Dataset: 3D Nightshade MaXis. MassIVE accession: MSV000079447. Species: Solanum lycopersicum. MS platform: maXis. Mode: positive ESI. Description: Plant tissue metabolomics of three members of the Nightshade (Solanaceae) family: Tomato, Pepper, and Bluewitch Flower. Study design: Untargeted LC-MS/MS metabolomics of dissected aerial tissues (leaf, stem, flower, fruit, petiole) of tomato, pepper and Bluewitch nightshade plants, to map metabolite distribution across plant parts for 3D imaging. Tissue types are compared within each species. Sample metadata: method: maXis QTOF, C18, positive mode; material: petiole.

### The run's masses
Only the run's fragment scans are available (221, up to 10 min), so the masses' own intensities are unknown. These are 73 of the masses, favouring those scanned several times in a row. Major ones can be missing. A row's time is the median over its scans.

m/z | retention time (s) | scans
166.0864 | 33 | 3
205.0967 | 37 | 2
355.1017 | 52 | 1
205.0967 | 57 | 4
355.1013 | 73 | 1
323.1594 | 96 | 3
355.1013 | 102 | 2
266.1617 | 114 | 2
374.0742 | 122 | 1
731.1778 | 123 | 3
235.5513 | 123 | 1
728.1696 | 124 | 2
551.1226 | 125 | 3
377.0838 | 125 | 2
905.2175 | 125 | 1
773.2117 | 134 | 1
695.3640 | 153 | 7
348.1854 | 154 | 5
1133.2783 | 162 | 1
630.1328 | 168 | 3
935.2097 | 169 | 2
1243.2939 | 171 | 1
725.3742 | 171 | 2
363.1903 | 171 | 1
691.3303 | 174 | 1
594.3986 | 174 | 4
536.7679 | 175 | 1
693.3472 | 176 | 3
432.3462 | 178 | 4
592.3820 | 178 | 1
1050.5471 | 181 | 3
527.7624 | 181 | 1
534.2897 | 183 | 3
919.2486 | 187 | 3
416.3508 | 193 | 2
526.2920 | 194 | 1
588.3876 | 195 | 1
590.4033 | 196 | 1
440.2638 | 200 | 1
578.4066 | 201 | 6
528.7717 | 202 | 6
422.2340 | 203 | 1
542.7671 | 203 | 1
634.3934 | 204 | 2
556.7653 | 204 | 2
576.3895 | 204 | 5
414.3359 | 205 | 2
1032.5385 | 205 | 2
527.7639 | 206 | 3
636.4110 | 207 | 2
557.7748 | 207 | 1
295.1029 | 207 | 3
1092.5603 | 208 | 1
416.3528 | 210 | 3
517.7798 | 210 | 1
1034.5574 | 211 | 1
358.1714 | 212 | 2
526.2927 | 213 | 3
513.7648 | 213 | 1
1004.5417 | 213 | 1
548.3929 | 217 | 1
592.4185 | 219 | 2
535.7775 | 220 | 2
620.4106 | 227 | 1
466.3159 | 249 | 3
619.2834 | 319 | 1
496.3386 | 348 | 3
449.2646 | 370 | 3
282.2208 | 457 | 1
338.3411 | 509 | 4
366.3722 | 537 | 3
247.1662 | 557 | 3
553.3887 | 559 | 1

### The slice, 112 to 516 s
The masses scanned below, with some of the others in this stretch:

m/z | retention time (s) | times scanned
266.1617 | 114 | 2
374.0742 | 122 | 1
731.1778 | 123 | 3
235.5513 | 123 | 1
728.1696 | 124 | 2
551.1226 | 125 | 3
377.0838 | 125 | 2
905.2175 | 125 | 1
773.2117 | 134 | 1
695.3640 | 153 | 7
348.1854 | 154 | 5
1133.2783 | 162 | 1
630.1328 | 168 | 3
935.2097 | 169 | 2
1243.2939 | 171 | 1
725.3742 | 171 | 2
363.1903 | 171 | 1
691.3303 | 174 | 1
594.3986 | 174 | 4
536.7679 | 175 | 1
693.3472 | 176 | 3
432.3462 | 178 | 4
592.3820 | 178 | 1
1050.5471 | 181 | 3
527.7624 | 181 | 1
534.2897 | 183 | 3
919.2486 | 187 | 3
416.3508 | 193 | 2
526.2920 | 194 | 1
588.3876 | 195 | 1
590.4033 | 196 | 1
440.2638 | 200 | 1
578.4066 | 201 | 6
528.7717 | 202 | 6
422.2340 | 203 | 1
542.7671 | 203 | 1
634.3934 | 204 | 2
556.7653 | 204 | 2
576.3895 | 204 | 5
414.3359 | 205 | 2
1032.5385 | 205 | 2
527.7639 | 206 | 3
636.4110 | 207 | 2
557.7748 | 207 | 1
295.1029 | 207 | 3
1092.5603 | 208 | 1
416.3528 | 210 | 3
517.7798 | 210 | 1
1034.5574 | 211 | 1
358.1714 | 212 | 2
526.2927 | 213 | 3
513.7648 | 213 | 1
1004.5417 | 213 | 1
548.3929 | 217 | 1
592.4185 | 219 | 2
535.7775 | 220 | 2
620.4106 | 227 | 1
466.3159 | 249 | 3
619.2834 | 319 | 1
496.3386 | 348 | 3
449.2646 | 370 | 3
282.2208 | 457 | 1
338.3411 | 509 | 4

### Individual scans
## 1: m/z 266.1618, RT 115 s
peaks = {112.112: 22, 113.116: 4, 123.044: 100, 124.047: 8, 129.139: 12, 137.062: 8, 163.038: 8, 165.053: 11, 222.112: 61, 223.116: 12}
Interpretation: By mass alone: 129.139 C7H17N2+, 112.112 C7H14N+.

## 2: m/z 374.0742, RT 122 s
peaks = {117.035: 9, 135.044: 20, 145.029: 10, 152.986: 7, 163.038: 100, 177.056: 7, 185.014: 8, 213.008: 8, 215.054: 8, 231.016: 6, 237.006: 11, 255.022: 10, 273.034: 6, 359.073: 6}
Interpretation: Tentative formulas, best first: C13H17N3O8P+ 0.37.

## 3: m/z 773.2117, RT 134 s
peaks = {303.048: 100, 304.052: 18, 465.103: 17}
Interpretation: Tentatively CC1OC(OCC2OC(Oc3cc(O)c4c(=O)c(OC5OC(CO)C(O)C(O)C5O)c(-c5ccc(O)c(O)c5)oc4c3)C(O)C(O)C2O)C(O)C(O)C1O or a related isomer (C33H40O21, [M+H]+). Estimated probability 0.53. Class: Flavonoids.
Annotated peaks: m/z 465.103 C21H21O12+; m/z 303.048 C15H11O7+

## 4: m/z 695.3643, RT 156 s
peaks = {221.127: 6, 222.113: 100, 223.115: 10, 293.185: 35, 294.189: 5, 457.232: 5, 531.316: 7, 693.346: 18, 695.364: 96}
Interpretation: Ion C37H51N4O9+, likely [M+H]+ of C37H50N4O9; structure open. Estimated probability 0.99. Class: Phenols.
Possible structures for C37H50N4O9 [M+H]+ (probability): NCCCN(CCCCN(CCCNC(=O)CCc1ccc(O)c(O)c1)C(=O)CCc1ccc(O)c(O)c1)C(=O)CCc1ccc(O)c(O)c1 19%; O=C(CCc1ccc(O)c(O)c1)NCCCNCCCCN(CCCNC(=O)CCc1ccc(O)c(O)c1)C(=O)CCc1ccc(O)c(O)c1 (in silico) 19%; other 62%
Annotated peaks: m/z 695.364 C37H51N4O9+ precursor; m/z 293.185 C16H25N2O3+; m/z 222.113 C12H16NO3+; m/z 221.127 C12H17N2O2+

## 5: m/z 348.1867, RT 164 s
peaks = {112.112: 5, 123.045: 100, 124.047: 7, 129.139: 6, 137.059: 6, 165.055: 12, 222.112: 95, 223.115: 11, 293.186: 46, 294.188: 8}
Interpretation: By mass alone: 129.139 C7H17N2+, 123.045 C7H7O2+.

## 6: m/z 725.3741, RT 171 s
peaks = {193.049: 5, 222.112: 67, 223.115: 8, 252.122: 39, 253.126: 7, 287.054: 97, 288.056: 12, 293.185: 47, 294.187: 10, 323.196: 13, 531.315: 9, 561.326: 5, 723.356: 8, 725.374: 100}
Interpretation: Ion formula probably C38H53N4O10+. Estimated probability 0.55.
Annotated peaks: m/z 725.374 C38H53N4O10+ precursor; m/z 323.196 C17H27N2O4+; m/z 293.185 C16H25N2O3+; m/z 252.122 C13H18NO4+; m/z 222.112 C12H16NO3+; m/z 193.049 C10H9O4+

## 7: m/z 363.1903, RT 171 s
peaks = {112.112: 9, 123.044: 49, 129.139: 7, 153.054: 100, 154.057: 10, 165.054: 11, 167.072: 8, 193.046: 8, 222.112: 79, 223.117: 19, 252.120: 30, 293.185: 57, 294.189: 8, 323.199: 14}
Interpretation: By mass alone: 129.139 C7H17N2+, 112.112 C7H14N+.

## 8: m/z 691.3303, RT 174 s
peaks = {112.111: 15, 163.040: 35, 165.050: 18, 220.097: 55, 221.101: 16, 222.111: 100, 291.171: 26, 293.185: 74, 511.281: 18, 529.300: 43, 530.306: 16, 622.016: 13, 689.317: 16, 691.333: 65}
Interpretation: Ion C37H47N4O9+, likely [M+H]+ of C37H46N4O9; structure open. Estimated probability 0.87.
Possible structures for C37H46N4O9 [M+H]+ (probability): O=C(C=Cc1ccc(O)c(O)c1)NCCCN(CCCCNCCCNC(=O)CCc1ccc(O)c(O)c1)C(=O)C=Cc1ccc(O)c(O)c1 (in silico) 18%; other 82%
Annotated peaks: m/z 691.333 C37H47N4O9+ precursor; m/z 293.185 C16H25N2O3+; m/z 291.171 C16H23N2O3+; m/z 222.111 C12H16NO3+; m/z 220.097 C12H14NO3+; m/z 165.050 C4H9N2O5+; m/z 163.040 C9H7O3+

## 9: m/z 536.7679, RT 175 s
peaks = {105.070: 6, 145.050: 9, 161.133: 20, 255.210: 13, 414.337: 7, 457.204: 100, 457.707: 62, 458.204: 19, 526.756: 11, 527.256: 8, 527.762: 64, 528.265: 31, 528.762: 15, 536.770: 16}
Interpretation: By mass alone: 161.133 C12H17+, 105.070 C8H9+.

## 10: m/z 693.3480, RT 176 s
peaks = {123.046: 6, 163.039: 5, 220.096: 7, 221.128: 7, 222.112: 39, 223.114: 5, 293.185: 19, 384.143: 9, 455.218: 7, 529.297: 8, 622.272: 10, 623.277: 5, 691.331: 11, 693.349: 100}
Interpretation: [M+H]+ of C37H48N4O9, probably O=C(C=Cc1ccc(O)c(O)c1)NCCCN(CCCCNCCCNC(=O)CCc1ccc(O)c(O)c1)C(=O)CCc1ccc(O)c(O)c1. Estimated probability 0.71. Class: Phenols.
Possible structures for C37H48N4O9 [M+H]+ (probability): O=C(C=Cc1ccc(O)c(O)c1)NCCCN(CCCCNCCCNC(=O)CCc1ccc(O)c(O)c1)C(=O)CCc1ccc(O)c(O)c1 71%; other 29%
Annotated peaks: m/z 693.349 C37H49N4O9+ precursor; m/z 622.272 C33H40N3O9+ loss of C4H9N; m/z 293.185 C16H25N2O3+ from *CCCCNCCCNC(=O)CCc1ccc(O)c(O)c1; m/z 222.112 C12H16NO3+; m/z 221.128 C12H17N2O2+; m/z 220.096 C12H14NO3+; m/z 163.039 C9H7O3+ caffeoyl acylium

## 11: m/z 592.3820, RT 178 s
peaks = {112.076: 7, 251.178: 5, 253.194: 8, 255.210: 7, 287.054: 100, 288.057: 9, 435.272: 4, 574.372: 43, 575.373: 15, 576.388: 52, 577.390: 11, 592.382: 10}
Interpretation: Ion C33H54NO8+, likely [M+H]+ of C33H53NO8; structure open. Estimated probability 0.82. Class: Steroids and steroid derivatives.
Possible structures for C33H53NO8 [M+H]+ (probability): CC1CNC2(OC3CC4C5CC=C6CC(OC7OC(CO)C(O)C(O)C7O)CCC6(C)C5CCC4(C)C3C2C)C(O)C1 (in silico) 11%; other 89%
Annotated peaks: m/z 592.382 C33H54NO8+ precursor; m/z 574.372 C33H52NO7+ loss of H2O; m/z 435.272 C25H39O6+ loss of C8H15NO2; m/z 287.054 C15H11O6+; m/z 255.210 C19H27+; m/z 253.194 C19H25+; m/z 251.178 C19H23+; m/z 112.076 C6H10NO+

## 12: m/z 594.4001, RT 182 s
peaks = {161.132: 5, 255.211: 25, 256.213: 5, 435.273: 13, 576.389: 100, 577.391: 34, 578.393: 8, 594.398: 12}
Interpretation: Ion C33H56NO8+, likely [M+H]+ of C33H55NO8; structure open. Estimated probability 0.94. Class: Steroids and steroid derivatives.
Possible structures for C33H55NO8 [M+H]+ (probability): CC1CNC2(OC3CC4C5CCC6CC(OC7OC(CO)C(O)C(O)C7O)CCC6(C)C5CCC4(C)C3C2C)C(O)C1 (in silico) 18%; other 82%
Annotated peaks: m/z 594.398 C33H56NO8+ precursor; m/z 576.389 C33H54NO7+ loss of H2O; m/z 435.273 C25H39O6+ loss of C8H17NO2; m/z 255.211 C19H27+; m/z 161.132 C12H17+

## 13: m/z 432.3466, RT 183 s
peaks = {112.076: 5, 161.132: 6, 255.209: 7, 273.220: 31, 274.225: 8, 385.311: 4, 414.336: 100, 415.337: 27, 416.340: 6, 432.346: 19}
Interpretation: Ion formula C27H46NO3+; adduct and structure open. Estimated probability 1.00. Class: Steroids and steroid derivatives. May be an in-source fragment.
Annotated peaks: m/z 432.346 C27H46NO3+ precursor; m/z 414.336 C27H44NO2+ loss of H2O; m/z 385.311 C26H41O2+ loss of CH5NO; m/z 273.220 C19H29O+ loss of C8H17NO2; m/z 255.209 C19H27+ loss of C8H19NO3; m/z 161.132 C12H17+; m/z 112.076 C6H10NO+

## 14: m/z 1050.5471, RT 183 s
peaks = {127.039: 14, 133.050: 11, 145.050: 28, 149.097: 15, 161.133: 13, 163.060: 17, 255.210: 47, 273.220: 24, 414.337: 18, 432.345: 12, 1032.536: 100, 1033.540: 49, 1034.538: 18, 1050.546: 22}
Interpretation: Ion C50H84NO22+, likely [M+H]+ of C50H83NO22; structure open. Estimated probability 0.95. Class: Steroids and steroid derivatives.
Possible structures for C50H83NO22 [M+H]+ (probability): Lycoperoside H, CC1CNC2C(C)C3C(CC4C5CCC6CC(OC7OC(CO)C(OC8OC(CO)C(O)C(OC9OCC(O)C(O)C9O)C8OC8OC(CO)C(O)C(O)C8O)C(O)C7O)CCC6(C)C5CCC43C)OC2(O)C1 18%; CC1CNC2(OC3CC4C5CCC6CC(OC7OC(CO)C(OC8OC(CO)C(O)C(OC9OCC(O)C(O)C9O)C8OC8OC(CO)C(O)C(O)C8O)C(O)C7O)CCC6(C)C5CCC4(C)C3C2C)C(O)C1 (in silico) 15%; other 67%
Annotated peaks: m/z 1050.546 C50H84NO22+ precursor; m/z 1032.536 C50H82NO21+ loss of H2O; m/z 432.345 C27H46NO3+; m/z 414.337 C27H44NO2+; m/z 273.220 C19H29O+; m/z 255.210 C19H27+; m/z 163.060 C6H11O5+; m/z 161.133 C12H17+; m/z 149.097 C10H13O+; m/z 145.050 C6H9O4+; m/z 133.050 C5H9O4+; m/z 127.039 C6H7O3+

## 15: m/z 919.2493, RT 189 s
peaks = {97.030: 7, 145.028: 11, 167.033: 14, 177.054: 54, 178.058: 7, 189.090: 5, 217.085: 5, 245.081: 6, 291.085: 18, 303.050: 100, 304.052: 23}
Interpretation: Ion formula C42H47O23+; adduct and structure open. Estimated probability 1.00. Class: Flavonoids.
Annotated peaks: m/z 303.050 C15H11O7+; m/z 291.085 C15H15O6+; m/z 245.081 C14H13O4+; m/z 217.085 C13H13O3+; m/z 189.090 C12H13O2+; m/z 177.054 C10H9O3+; m/z 167.033 C8H7O4+; m/z 145.028 C9H5O2+; m/z 97.030 C5H5O2+

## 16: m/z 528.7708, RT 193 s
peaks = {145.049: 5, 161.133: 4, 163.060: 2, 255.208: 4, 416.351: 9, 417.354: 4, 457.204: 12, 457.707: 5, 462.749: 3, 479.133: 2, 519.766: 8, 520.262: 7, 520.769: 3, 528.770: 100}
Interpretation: By mass alone: 161.133 C12H17+.

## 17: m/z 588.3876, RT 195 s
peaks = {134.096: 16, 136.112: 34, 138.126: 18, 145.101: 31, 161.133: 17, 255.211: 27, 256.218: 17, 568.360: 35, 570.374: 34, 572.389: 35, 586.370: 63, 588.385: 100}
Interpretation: Tentative formulas, best first: C27H59NO10P+ 0.53; C34H54NO7+ 0.46. If right, neutral C27H58NO10P, [M+H]+. Assuming C27H59NO10P+: fragments: 570.374 C27H57NO9P+, 255.211 C19H27+, 161.133 C12H17+, 145.101 C11H13+, 138.126 C9H16N+, 136.112 C9H14N+, 134.096 C9H12N+. Losses from the precursor: H2O to 570.374.

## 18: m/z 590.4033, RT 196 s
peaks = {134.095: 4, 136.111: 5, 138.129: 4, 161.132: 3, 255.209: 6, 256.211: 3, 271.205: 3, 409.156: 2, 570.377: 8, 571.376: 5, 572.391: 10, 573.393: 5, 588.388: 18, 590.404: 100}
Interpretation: Precursor ion composition C34H56NO7+; no structure assigned.
Annotated peaks: m/z 590.404 C34H56NO7+ precursor; m/z 572.391 C34H54NO6+ loss of H2O; m/z 271.205 C19H27O+; m/z 255.209 C19H27+; m/z 161.132 C12H17+; m/z 138.129 C9H16N+; m/z 136.111 C9H14N+; m/z 134.095 C9H12N+

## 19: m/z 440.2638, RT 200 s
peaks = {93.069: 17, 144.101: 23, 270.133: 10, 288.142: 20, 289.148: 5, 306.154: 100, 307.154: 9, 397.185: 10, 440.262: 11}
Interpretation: Tentative formulas, best first: C23H38NO7+ 0.60. Assuming C23H38NO7+: assigned product ions: 307.154 C17H23O5+, 306.154 C13H24NO7+, 288.142 C13H22NO6+, 270.133 C13H20NO5+, 144.101 C7H14NO2+, 93.069 C7H9+.

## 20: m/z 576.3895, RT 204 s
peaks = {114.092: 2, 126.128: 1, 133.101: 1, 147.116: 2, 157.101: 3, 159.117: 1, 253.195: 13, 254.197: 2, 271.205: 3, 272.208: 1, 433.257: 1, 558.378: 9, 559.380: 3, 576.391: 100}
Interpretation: Tentatively 3beta-{O-glucopyranosyloxy}-22alphaN-spirosol-5-ene, CC1CCC2(NC1)OC1CC3C4CC=C5CC(OC6OC(CO)C(O)C(O)C6O)CCC5(C)C4CCC3(C)C1C2C or a related isomer (C33H53NO7, [M+H]+). Estimated probability 0.57. Class: Steroids and steroid derivatives.
Annotated peaks: m/z 576.391 C33H54NO7+ precursor; m/z 558.378 C33H52NO6+ loss of H2O; m/z 433.257 C25H37O6+ loss of C8H17NO; m/z 271.205 C19H27O+; m/z 253.195 C19H25+; m/z 159.117 C12H15+; m/z 157.101 C12H13+; m/z 147.116 C11H15+; m/z 133.101 C10H13+; m/z 126.128 C8H16N+; m/z 114.092 C6H12NO+

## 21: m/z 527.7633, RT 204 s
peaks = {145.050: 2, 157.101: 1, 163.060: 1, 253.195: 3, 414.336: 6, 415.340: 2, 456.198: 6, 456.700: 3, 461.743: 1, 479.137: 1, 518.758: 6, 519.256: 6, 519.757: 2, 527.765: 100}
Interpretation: By mass alone: 157.101 C12H13+.

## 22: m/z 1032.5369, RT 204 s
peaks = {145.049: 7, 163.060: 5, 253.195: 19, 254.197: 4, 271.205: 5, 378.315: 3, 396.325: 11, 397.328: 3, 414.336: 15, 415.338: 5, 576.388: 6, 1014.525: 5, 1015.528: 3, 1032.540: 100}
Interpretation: Likely Dehydrotomatine, CC1CCC2(NC1)OC1CC3C4CC=C5CC(OC6OC(CO)C(OC7OC(CO)C(O)C(OC8OCC(O)C(O)C8O)C7OC7OC(CO)C(O)C(O)C7O)C(O)C6O)CCC5(C)C4CCC3(C)C1C2C or a close isomer (C50H81NO21, [M+H]+). Estimated probability 0.76. Class: Steroids and steroid derivatives.
Possible structures for C50H81NO21 [M+H]+ (probability): Dehydrotomatine, CC1CCC2(NC1)OC1CC3C4CC=C5CC(OC6OC(CO)C(OC7OC(CO)C(O)C(OC8OCC(O)C(O)C8O)C7OC7OC(CO)C(O)C(O)C7O)C(O)C6O)CCC5(C)C4CCC3(C)C1C2C 44%; other 56%
Annotated peaks: m/z 1032.540 C50H82NO21+ precursor; m/z 1014.525 C50H80NO20+ loss of H2O; m/z 576.388 C33H54NO7+; m/z 414.336 C27H44NO2+; m/z 396.325 C27H42NO+; m/z 378.315 C27H40N+; m/z 271.205 C19H27O+; m/z 253.195 C19H25+; m/z 163.060 C6H11O5+; m/z 145.049 C6H9O4+

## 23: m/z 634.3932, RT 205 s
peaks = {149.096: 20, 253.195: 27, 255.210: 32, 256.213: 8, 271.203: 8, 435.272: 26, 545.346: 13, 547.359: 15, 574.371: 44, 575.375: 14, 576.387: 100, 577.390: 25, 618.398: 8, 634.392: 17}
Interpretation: Ion C35H56NO9+, likely [M+H]+ of C35H55NO9; structure open. Estimated probability 0.80.
Possible structures for C35H55NO9 [M+H]+ (probability): CC(=O)OC1CC(C)CNC12OC1CC3C4CC=C5CC(OC6OC(CO)C(O)C(O)C6O)CCC5(C)C4CCC3(C)C1C2C (in silico) 15%; other 85%
Annotated peaks: m/z 634.392 C35H56NO9+ precursor; m/z 576.387 C33H54NO7+ loss of C2H2O2; m/z 574.371 C33H52NO7+ loss of C2H4O2; m/z 547.359 C32H51O7+ loss of C3H5NO2; m/z 545.346 C32H49O7+ loss of C3H7NO2; m/z 435.272 C25H39O6+ loss of C10H17NO3; m/z 271.203 C19H27O+; m/z 255.210 C19H27+; m/z 253.195 C19H25+; m/z 149.096 C10H13O+

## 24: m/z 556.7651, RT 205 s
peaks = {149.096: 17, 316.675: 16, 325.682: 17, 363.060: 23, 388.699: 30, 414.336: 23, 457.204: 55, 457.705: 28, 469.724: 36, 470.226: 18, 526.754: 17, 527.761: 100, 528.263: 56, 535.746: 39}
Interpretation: Losses from the precursor: CH2O to 526.754.

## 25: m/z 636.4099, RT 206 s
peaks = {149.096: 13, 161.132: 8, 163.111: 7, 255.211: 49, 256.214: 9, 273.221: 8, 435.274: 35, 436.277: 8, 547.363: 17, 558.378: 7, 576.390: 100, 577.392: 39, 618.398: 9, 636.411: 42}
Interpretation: Ion C35H58NO9+, likely [M+H]+ of C35H57NO9; structure open. Estimated probability 0.95. Class: Steroids and steroid derivatives.
Possible structures for C35H57NO9 [M+H]+ (probability): CC(=O)OC1CC(C)CNC12OC1CC3C4CCC5CC(OC6OC(CO)C(O)C(O)C6O)CCC5(C)C4CCC3(C)C1C2C (in silico) 19%; other 81%
Annotated peaks: m/z 636.411 C35H58NO9+ precursor; m/z 618.398 C35H56NO8+ loss of H2O; m/z 576.390 C33H54NO7+ loss of C2H4O2; m/z 558.378 C33H52NO6+ loss of C2H6O3; m/z 547.363 C32H51O7+ loss of C3H7NO2; m/z 435.274 C25H39O6+; m/z 273.221 C19H29O+; m/z 255.211 C19H27+; m/z 163.111 C11H15O+; m/z 161.132 C12H17+; m/z 149.096 C10H13O+

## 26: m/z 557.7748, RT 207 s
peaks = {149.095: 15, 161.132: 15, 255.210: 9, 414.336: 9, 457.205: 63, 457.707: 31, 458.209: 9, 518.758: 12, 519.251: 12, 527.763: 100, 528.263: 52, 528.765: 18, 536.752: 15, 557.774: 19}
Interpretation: Losses from the precursor: CH2O to 527.763. By mass alone: 161.132 C12H17+.

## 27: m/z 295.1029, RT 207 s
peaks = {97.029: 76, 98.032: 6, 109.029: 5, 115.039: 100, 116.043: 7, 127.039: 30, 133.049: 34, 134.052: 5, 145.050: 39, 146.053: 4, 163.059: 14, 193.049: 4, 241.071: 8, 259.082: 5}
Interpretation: Ion C11H19O9+, likely [M+H]+ of C11H18O9; structure open. Estimated probability 0.82.
Possible structures for C11H20O10 [M+H-H2O]+ (probability): Vicianose, OC1COC(OCC2OC(O)C(O)C(O)C2O)C(O)C1O 12%; other 88%
Annotated peaks: m/z 259.082 C11H15O7+ loss of 2 H2O; m/z 241.071 C11H13O6+ loss of 3 H2O; m/z 193.049 C10H9O4+; m/z 163.059 C6H11O5+ loss of C5H8O4; m/z 145.050 C6H9O4+ loss of C5H10O5; m/z 133.049 C5H9O4+ loss of C6H10O5; m/z 127.039 C6H7O3+ loss of C5H12O6; m/z 115.039 C5H7O3+ loss of C6H12O6; m/z 109.029 C6H5O2+; m/z 97.029 C5H5O2+ loss of C6H14O7

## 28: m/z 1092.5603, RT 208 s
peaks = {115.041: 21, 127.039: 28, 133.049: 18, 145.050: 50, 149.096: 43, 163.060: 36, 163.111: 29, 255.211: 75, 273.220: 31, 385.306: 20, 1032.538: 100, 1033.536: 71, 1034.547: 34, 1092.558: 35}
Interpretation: Ion C52H86NO23+, likely [M+H]+ of C52H85NO23; structure open. Estimated probability 0.93. Class: Steroids and steroid derivatives.
Possible structures for C52H85NO23 [M+H]+ (probability): CC(=O)OC1CC(C)CNC12OC1CC3C4CCC5CC(OC6OC(CO)C(OC7OC(CO)C(O)C(OC8OCC(O)C(O)C8O)C7OC7OC(CO)C(O)C(O)C7O)C(O)C6O)CCC5(C)C4CCC3(C)C1C2C 41%; other 59%
Annotated peaks: m/z 1092.558 C52H86NO23+ precursor; m/z 1034.547 C50H84NO21+ loss of C2H2O2; m/z 1032.538 C50H82NO21+ loss of C2H4O2; m/z 273.220 C19H29O+; m/z 255.211 C19H27+; m/z 163.111 C11H15O+; m/z 163.060 C6H11O5+; m/z 149.096 C10H13O+; m/z 145.050 C6H9O4+; m/z 133.049 C5H9O4+; m/z 127.039 C6H7O3+

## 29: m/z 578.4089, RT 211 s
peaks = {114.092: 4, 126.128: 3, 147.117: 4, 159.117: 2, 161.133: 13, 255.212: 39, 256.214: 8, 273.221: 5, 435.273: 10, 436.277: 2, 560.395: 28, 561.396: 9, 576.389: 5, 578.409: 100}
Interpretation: Ion formula probably C33H56NO7+. A better scan would help confirm this. Estimated probability 0.72.
Possible structures for C33H55NO7 [M+H]+ (probability): CC1CCC2(NC1)OC1CC3C4CCC5CC(OC6OC(CO)C(O)C(O)C6O)CCC5(C)C4CCC3(C)C1C2C 29%; Capsicastrine, CC1CCC(C(C)C2C(O)CC3C4CC=C5CC(OC6OC(CO)C(O)C(O)C6O)CCC5(C)C4CCC32C)NC1 12%; other 59%
Annotated peaks: m/z 578.409 C33H56NO7+ precursor; m/z 560.395 C33H54NO6+ loss of H2O; m/z 435.273 C25H39O6+ loss of C8H17NO; m/z 273.221 C19H29O+; m/z 255.212 C19H27+; m/z 161.133 C12H17+; m/z 159.117 C12H15+; m/z 147.117 C11H15+; m/z 126.128 C8H16N+; m/z 114.092 C6H12NO+

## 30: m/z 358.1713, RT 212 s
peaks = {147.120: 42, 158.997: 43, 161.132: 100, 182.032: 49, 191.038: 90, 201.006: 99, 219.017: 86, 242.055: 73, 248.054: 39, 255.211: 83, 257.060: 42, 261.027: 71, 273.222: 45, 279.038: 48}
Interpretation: By mass alone: 161.132 C12H17+.

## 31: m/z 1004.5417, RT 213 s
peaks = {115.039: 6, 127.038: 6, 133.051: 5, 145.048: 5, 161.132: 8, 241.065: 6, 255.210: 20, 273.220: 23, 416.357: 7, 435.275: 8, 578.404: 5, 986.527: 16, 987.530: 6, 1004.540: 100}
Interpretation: Ion C49H82NO20+, likely [M+H]+ of C49H81NO20; structure open. Estimated probability 0.92. Class: Steroids and steroid derivatives.
Annotated peaks: m/z 1004.540 C49H82NO20+ precursor; m/z 986.527 C49H80NO19+ loss of H2O; m/z 578.404 C33H56NO7+; m/z 435.275 C25H39O6+; m/z 273.220 C19H29O+; m/z 255.210 C19H27+; m/z 161.132 C12H17+; m/z 133.051 C5H9O4+; m/z 127.038 C6H7O3+; m/z 115.039 C5H7O3+

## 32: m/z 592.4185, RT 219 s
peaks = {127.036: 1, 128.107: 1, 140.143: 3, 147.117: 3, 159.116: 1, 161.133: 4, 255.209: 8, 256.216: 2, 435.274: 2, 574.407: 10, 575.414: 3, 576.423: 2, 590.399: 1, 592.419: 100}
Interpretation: Ion C34H58NO7+, likely [M+H]+ of C34H57NO7; structure open. Estimated probability 0.91. Class: Steroids and steroid derivatives.
Possible structures for C34H57NO7 [M+H]+ (probability): CC1CCC2(OC3CC4C5CCC6CC(OC7OC(CO)C(O)C(O)C7O)CCC6(C)C5CCC4(C)C3C2C)N(C)C1 (in silico) 18%; other 82%
Annotated peaks: m/z 592.419 C34H58NO7+ precursor; m/z 574.407 C34H56NO6+ loss of H2O; m/z 435.274 C25H39O6+ loss of C9H19NO; m/z 255.209 C19H27+; m/z 161.133 C12H17+; m/z 159.116 C12H15+; m/z 147.117 C11H15+; m/z 140.143 C9H18N+; m/z 128.107 C7H14NO+

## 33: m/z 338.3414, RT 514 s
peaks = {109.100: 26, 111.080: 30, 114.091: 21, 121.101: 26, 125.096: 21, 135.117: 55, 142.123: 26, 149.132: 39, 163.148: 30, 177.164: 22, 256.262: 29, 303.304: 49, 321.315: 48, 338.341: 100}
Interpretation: C22H43NO, [M+H]+: FA 22:1 amide or an isomer (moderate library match). Double-bond position and branching are not determined. Compound class: fatty acid amide.
Annotated peaks: m/z 338.341 C22H44NO+ precursor; m/z 321.315 C22H41O+ loss of NH3; m/z 303.304 C22H39+ loss of H2O + NH3; m/z 177.164 C13H21+; m/z 163.148 C12H19+; m/z 149.132 C11H17+; m/z 142.123 C8H16NO+ loss of C14H28; m/z 135.117 C10H15+; m/z 121.101 C9H13+; m/z 114.091 C6H12NO+; m/z 109.100 C8H13+

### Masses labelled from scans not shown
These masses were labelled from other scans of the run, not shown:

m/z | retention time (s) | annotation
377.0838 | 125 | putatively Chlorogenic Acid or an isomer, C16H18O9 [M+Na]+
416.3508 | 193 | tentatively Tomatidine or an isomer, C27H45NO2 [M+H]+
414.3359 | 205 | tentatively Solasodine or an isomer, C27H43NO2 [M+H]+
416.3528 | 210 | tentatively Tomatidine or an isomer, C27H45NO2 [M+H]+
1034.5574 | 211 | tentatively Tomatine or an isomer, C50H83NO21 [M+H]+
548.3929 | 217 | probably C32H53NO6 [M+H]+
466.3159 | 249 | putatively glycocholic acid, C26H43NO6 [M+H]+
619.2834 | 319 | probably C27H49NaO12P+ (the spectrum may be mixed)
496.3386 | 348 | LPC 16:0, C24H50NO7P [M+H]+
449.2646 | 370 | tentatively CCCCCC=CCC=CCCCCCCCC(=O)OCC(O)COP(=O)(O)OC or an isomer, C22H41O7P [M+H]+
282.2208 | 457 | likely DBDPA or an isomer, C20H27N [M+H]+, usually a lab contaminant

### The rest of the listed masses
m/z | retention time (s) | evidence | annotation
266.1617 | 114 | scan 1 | unlabelled
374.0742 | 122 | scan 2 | unlabelled
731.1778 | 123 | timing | probably [2M+Na]+ of the molecule that gives 377.0838 (putatively Chlorogenic Acid or an isomer)
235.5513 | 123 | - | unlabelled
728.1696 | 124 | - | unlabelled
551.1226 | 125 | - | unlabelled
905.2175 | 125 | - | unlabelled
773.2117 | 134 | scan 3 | tentatively CC1OC(OCC2OC(Oc3cc(O)c4c(=O)c(OC5OC(CO)C(O)C(O)C5O)c(-c5ccc(O)c(O)c5)oc4c3)C(O)C(O)C2O)C(O)C(O)C1O or an isomer, C33H40O21 [M+H]+
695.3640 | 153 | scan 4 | probably C37H50N4O9 [M+H]+
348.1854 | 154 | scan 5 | unlabelled
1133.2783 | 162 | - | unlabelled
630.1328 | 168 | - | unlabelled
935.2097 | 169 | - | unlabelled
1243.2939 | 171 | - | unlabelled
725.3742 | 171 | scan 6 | tentatively C38H53N4O10+
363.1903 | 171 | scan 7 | unlabelled
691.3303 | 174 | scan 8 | probably C37H46N4O9 [M+H]+
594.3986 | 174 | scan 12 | probably C33H55NO8 [M+H]+
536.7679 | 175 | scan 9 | unlabelled
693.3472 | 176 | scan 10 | likely O=C(C=Cc1ccc(O)c(O)c1)NCCCN(CCCCNCCCNC(=O)CCc1ccc(O)c(O)c1)C(=O)CCc1ccc(O)c(O)c1, C37H48N4O9 [M+H]+
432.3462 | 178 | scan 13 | C27H46NO3+
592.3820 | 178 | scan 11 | probably C33H53NO8 [M+H]+
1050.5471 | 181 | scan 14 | probably C50H83NO22 [M+H]+
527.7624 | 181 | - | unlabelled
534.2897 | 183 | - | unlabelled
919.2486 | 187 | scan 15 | C42H47O23+
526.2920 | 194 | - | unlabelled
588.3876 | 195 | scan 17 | unlabelled
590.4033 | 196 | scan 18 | C34H56NO7+
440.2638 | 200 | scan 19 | unlabelled
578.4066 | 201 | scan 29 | tentatively C33H56NO7+
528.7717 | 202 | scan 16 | unlabelled
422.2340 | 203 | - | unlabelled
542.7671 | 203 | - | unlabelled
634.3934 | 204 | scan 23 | probably C35H55NO9 [M+H]+
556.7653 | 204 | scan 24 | unlabelled
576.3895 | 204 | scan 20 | tentatively 3beta-{O-glucopyranosyloxy}-22alphaN-spirosol-5-ene or an isomer, C33H53NO7 [M+H]+
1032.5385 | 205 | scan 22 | likely Dehydrotomatine or an isomer, C50H81NO21 [M+H]+
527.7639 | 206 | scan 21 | unlabelled
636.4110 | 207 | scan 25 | probably C35H57NO9 [M+H]+
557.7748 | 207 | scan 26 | unlabelled
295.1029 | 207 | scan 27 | probably C11H18O9 [M+H]+
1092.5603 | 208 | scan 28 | probably C52H85NO23 [M+H]+
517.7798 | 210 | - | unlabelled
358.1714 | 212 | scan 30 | unlabelled
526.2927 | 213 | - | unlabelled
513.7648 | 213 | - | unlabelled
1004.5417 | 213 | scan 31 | probably C49H81NO20 [M+H]+
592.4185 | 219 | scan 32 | probably C34H57NO7 [M+H]+
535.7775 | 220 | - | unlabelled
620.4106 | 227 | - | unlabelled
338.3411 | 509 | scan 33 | tentatively FA 22:1 amide or an isomer, C22H43NO [M+H]+, usually a lab contaminant

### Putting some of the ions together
- At 125 s, 2 masses probably come from one molecule, putatively Chlorogenic Acid or an isomer (C16H18O9): 377.0838 [M+Na]+ and 731.1778 [2M+Na]+.